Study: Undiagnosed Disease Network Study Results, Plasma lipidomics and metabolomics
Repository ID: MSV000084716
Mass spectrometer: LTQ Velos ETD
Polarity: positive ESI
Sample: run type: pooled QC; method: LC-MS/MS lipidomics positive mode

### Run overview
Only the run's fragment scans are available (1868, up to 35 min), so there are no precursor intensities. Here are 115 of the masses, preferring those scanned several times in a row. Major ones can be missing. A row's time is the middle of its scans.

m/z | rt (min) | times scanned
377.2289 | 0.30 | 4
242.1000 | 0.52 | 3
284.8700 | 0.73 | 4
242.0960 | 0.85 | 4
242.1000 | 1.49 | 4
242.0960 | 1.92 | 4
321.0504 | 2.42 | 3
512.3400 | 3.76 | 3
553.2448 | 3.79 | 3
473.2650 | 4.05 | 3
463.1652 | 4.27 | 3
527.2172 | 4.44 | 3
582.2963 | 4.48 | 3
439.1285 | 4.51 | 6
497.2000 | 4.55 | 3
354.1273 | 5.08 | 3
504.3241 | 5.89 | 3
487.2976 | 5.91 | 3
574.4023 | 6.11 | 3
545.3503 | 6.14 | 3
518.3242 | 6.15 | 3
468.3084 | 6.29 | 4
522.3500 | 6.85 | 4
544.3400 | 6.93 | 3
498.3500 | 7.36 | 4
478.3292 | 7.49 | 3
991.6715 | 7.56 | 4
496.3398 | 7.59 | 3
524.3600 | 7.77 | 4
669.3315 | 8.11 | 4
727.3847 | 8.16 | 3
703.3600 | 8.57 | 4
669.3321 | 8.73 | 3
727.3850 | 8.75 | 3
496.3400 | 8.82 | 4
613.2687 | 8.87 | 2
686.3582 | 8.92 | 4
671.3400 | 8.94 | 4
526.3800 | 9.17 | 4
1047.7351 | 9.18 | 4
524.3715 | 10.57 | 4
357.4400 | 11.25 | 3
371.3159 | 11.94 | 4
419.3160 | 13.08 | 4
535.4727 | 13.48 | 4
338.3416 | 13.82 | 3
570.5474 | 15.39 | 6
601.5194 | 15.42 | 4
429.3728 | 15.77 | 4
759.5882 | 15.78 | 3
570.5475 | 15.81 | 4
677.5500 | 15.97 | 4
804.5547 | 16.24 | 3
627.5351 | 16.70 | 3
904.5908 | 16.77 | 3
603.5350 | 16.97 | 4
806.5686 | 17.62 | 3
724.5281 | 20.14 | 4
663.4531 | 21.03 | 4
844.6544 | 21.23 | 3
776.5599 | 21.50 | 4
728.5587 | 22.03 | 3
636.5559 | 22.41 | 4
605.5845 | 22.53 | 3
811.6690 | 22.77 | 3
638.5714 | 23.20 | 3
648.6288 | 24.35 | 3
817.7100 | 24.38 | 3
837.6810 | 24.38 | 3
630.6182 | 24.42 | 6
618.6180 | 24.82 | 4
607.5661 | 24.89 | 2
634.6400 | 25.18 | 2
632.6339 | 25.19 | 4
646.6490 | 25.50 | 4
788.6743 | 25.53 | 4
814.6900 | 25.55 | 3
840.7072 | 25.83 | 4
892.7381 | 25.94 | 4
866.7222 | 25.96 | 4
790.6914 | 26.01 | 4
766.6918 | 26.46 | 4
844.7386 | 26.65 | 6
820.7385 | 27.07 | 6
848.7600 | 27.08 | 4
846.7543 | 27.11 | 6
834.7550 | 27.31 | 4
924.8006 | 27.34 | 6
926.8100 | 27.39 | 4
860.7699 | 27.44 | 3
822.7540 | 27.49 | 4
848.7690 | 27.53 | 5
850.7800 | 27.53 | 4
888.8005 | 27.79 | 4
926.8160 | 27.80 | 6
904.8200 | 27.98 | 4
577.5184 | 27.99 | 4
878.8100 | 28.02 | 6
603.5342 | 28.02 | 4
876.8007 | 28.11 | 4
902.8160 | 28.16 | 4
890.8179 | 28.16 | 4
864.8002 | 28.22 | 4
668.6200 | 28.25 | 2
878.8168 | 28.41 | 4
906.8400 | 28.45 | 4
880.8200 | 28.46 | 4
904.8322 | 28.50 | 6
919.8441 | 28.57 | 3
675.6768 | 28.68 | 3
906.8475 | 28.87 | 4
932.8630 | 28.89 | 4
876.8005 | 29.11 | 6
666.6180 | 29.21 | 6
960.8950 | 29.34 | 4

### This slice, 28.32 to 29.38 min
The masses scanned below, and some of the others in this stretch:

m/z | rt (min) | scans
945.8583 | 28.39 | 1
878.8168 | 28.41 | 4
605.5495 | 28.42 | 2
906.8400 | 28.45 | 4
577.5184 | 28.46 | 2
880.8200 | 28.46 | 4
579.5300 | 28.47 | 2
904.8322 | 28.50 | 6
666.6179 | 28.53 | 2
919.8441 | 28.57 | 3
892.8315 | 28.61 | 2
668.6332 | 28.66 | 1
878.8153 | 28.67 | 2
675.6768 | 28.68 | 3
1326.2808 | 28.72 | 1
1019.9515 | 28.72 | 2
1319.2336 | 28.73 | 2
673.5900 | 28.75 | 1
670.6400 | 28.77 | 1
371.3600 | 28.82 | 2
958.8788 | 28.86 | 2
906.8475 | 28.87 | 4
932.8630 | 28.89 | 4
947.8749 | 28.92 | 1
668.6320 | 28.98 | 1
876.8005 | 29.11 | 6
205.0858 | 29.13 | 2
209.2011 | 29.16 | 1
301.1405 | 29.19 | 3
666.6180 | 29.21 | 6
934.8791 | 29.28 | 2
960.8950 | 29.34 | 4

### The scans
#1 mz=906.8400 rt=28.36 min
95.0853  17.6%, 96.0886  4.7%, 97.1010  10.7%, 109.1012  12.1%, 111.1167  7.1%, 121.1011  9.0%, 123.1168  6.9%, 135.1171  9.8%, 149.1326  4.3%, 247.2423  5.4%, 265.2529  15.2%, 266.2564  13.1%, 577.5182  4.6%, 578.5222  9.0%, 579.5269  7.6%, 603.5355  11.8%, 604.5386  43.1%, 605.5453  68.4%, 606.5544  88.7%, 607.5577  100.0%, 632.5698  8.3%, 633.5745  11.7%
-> Tentative composition C57H110NO6+. What was isolated is the M+2 isotope of that ion.

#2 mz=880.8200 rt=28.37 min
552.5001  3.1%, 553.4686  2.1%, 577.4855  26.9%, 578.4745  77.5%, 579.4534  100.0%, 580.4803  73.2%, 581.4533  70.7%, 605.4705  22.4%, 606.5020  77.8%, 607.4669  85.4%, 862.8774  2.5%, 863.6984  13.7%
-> Tentative composition C55H108NO6+. What was isolated is the M+2 isotope of that ion.

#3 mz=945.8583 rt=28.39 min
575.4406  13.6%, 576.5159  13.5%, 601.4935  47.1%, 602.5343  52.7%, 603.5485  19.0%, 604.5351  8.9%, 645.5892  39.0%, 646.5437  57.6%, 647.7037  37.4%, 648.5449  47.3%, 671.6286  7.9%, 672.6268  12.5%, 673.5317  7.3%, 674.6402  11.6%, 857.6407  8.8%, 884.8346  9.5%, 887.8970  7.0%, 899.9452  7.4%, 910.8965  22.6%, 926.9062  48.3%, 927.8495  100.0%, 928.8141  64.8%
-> Tentative composition C59H113N2O6+. Another ion of the same compound would help confirm this.
Assigned peaks:
  927.8495 = C59H111N2O5+ (loss of H2O)
  671.6286 = C40H83N2O5+
  648.5449 = C39H72N2O5+•
  646.5437 = C40H72NO5+
  603.5485 = C38H71N2O3+
  602.5343 = C35H72NO6+

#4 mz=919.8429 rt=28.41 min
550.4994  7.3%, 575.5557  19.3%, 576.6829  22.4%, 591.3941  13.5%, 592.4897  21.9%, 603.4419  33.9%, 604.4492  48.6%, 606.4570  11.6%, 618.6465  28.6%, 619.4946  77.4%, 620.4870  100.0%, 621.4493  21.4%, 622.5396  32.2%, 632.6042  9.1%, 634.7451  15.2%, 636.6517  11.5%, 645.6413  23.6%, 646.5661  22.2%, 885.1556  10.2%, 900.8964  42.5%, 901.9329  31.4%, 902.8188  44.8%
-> Tentative composition C57H111N2O6+. Another ion of the same compound would help confirm this. Much of the strong signal is not assigned to this ion.

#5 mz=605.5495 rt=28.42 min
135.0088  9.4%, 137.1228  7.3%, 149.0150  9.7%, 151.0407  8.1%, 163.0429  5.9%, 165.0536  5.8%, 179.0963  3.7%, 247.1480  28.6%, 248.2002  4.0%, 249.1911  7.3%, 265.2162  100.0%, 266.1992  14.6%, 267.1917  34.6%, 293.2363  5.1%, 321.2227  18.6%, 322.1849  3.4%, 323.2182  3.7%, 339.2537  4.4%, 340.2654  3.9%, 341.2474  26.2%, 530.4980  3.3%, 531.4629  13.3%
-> Ion formula C39H73O4+; adduct and structure open. This scan alone may not settle the call.

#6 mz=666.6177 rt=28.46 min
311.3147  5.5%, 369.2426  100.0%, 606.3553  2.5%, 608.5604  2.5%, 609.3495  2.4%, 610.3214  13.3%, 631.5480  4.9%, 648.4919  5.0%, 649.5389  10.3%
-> Tentative composition C45H80NO2+. This scan alone may not settle the call. Much of the strong signal is not assigned to this ion.

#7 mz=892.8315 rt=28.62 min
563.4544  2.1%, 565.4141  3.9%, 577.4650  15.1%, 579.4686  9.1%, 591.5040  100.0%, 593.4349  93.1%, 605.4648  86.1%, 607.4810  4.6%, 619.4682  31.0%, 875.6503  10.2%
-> Ion formula C56H110NO6+; adduct and structure open. This scan alone may not settle the call. Much of the strong signal is not assigned to this ion.

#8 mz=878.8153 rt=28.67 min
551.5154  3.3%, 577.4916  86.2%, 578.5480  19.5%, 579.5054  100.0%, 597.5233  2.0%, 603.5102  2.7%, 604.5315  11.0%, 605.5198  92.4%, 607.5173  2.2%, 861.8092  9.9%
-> Tentative composition C55H108NO6+. Much of the strong signal is not assigned to this ion.

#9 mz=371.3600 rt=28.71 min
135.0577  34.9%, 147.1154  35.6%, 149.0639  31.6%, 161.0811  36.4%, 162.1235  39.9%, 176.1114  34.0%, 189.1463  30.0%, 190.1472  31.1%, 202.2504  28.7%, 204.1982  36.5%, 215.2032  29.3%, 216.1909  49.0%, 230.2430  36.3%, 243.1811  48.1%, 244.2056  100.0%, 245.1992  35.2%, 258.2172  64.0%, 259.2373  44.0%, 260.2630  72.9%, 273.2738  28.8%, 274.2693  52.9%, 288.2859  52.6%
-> By mass alone: 162.1235 C6H16N3O2+, 161.0811 C7H13O4+. Formula: undetermined. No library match.

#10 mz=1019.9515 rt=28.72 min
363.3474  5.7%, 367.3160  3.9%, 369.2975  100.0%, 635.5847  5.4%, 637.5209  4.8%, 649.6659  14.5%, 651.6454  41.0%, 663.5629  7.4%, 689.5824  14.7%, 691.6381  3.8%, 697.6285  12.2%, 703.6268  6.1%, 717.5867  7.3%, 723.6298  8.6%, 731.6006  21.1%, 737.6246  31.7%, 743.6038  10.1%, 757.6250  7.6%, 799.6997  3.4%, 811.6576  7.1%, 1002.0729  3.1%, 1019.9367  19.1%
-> Tentative composition C72H123O2+. This scan alone may not settle the call. Much of the strong signal is not assigned to this ion.

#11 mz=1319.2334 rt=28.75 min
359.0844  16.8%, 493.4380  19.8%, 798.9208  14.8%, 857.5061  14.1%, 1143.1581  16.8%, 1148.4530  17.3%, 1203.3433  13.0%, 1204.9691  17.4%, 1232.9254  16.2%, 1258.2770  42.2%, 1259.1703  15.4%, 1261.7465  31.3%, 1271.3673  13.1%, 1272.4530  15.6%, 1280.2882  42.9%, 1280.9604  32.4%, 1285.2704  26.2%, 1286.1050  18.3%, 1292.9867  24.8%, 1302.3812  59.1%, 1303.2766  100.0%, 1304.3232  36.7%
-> Ion formula C90H160NO4+; adduct and structure open. Another ion of the same compound would help confirm this. Much of the strong signal is not assigned to this ion.

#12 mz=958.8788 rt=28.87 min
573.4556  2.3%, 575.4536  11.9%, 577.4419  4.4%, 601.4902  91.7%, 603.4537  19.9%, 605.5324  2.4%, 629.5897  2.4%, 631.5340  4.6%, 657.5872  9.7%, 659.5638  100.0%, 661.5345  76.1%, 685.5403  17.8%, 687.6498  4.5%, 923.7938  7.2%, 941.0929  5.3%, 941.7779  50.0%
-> Tentative composition C61H116NO6+.

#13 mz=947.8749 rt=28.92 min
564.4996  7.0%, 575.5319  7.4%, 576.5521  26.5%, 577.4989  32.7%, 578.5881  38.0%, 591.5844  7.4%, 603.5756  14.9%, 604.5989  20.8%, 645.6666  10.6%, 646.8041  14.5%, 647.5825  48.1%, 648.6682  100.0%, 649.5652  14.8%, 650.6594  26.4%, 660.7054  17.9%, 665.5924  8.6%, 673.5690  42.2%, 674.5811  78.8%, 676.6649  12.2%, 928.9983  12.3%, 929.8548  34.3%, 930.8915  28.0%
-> Tentative composition C59H115N2O6+. Another ion of the same compound would help confirm this.

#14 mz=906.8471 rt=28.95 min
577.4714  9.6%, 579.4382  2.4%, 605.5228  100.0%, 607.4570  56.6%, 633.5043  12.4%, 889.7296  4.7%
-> Tentative composition C57H112NO6+. This scan alone may not settle the call. Much of the strong signal is not assigned to this ion.

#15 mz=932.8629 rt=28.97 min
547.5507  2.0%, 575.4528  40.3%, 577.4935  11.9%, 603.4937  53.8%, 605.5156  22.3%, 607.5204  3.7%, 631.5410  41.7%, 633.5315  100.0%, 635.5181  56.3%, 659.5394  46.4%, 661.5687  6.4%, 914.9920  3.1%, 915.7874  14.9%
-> Tentative composition C59H114NO6+. Much of the strong signal is not assigned to this ion.

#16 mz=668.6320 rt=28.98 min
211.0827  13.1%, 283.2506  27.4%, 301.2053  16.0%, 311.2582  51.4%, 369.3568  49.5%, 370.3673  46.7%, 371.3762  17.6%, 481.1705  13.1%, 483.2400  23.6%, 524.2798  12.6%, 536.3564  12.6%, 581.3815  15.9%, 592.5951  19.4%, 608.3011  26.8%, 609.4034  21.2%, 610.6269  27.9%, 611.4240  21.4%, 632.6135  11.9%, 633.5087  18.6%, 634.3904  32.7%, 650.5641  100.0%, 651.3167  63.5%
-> Ion formula C45H82NO2+; adduct and structure open. This scan alone may not settle the call.

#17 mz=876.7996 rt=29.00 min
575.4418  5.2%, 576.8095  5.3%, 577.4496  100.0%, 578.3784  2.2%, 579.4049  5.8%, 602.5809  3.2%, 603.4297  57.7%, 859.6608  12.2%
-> Ion formula C55H106NO6+; adduct and structure open. This scan alone may not settle the call. Much of the strong signal is not assigned to this ion.

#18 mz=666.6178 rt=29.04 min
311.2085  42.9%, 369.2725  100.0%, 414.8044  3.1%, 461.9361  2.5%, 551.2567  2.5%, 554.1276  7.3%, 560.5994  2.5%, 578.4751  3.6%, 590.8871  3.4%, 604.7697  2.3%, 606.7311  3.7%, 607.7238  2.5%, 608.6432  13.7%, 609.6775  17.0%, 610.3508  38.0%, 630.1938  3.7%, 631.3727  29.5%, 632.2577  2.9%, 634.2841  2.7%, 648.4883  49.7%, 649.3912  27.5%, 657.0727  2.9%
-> Tentative composition C45H80NO2+. This scan alone may not settle the call. Much of the strong signal is not assigned to this ion.

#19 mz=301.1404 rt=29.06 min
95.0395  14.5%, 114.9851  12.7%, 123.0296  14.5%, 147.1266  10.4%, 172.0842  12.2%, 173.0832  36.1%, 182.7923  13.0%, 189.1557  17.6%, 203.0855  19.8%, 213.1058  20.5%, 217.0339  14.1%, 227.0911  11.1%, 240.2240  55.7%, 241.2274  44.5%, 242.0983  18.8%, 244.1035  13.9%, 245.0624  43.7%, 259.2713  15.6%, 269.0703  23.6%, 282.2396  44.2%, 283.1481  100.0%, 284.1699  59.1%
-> Tentative composition C16H22NaO4+. This scan alone may not settle the call. Much of the strong signal is not assigned to this ion.

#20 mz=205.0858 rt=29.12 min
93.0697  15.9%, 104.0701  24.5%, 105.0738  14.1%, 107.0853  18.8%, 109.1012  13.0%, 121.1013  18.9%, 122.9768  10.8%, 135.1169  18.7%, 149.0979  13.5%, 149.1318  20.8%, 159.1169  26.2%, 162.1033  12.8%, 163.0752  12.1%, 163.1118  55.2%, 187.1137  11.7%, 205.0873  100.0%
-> Ion formula C12H13O3+; adduct and structure open. This scan alone may not settle the call.

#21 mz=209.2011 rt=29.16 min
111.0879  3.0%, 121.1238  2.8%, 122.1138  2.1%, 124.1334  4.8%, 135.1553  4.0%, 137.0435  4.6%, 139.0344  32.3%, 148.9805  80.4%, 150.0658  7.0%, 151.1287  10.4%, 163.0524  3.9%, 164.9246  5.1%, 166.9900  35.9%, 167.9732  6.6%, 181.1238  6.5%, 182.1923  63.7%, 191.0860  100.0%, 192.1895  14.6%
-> Ion formula C13H25N2+; adduct and structure open. This scan alone may not settle the call. Much of the strong signal is not assigned to this ion.

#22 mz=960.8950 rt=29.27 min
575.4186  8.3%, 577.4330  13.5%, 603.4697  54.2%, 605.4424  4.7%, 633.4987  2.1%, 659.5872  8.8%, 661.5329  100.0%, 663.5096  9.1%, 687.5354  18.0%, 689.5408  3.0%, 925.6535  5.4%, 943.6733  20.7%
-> Tentative composition C61H118NO6+. This scan alone may not settle the call. Much of the strong signal is not assigned to this ion.

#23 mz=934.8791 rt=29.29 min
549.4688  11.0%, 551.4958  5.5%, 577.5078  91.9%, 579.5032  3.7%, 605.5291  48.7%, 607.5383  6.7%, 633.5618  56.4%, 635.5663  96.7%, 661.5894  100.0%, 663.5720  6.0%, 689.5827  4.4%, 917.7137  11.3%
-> Tentative composition C59H116NO6+. Much of the strong signal is not assigned to this ion.

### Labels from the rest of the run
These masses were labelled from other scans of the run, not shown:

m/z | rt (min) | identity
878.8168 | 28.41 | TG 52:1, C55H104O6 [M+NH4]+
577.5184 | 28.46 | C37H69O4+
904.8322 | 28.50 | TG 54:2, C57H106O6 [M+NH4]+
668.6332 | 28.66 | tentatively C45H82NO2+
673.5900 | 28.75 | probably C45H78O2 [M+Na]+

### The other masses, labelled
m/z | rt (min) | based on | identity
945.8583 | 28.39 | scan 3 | tentatively C59H113N2O6+
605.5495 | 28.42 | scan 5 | probably C39H73O4+
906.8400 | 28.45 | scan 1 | perhaps an isotope peak of C57H110NO6+
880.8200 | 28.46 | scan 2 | perhaps an isotope peak of C55H108NO6+
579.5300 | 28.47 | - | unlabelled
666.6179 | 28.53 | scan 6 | tentatively C45H80NO2+ (the spectrum may be mixed)
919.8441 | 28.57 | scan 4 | tentatively C57H111N2O6+ (the spectrum may be mixed)
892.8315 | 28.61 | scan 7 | probably C56H110NO6+ (the spectrum may be mixed)
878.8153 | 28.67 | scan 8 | tentatively C55H108NO6+ (the spectrum may be mixed)
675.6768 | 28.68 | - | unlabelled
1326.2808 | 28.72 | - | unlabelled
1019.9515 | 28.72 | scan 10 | tentatively C72H123O2+ (the spectrum may be mixed)
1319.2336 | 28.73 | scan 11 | probably C90H160NO4+ (the spectrum may be mixed)
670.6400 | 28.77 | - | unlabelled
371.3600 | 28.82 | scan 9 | unlabelled
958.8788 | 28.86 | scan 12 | tentatively C61H116NO6+
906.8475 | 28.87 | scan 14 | tentatively C57H112NO6+ (the spectrum may be mixed)
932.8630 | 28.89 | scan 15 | tentatively C59H114NO6+ (the spectrum may be mixed)
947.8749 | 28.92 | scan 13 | tentatively C59H115N2O6+
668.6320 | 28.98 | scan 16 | probably C45H82NO2+
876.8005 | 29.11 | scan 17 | probably C55H106NO6+ (the spectrum may be mixed)
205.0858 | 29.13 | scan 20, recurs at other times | probably C12H13O3+ (perhaps background, or a peak's tail)
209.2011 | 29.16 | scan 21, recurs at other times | probably C13H25N2+ (the spectrum may be mixed) (perhaps background, or a peak's tail)
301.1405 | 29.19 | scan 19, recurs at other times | tentatively C16H22NaO4+ (the spectrum may be mixed) (perhaps background, or a peak's tail)
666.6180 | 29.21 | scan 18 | tentatively C45H80NO2+ (the spectrum may be mixed)
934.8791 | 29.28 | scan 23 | tentatively C59H116NO6+ (the spectrum may be mixed)
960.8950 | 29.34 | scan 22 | tentatively C61H118NO6+ (the spectrum may be mixed)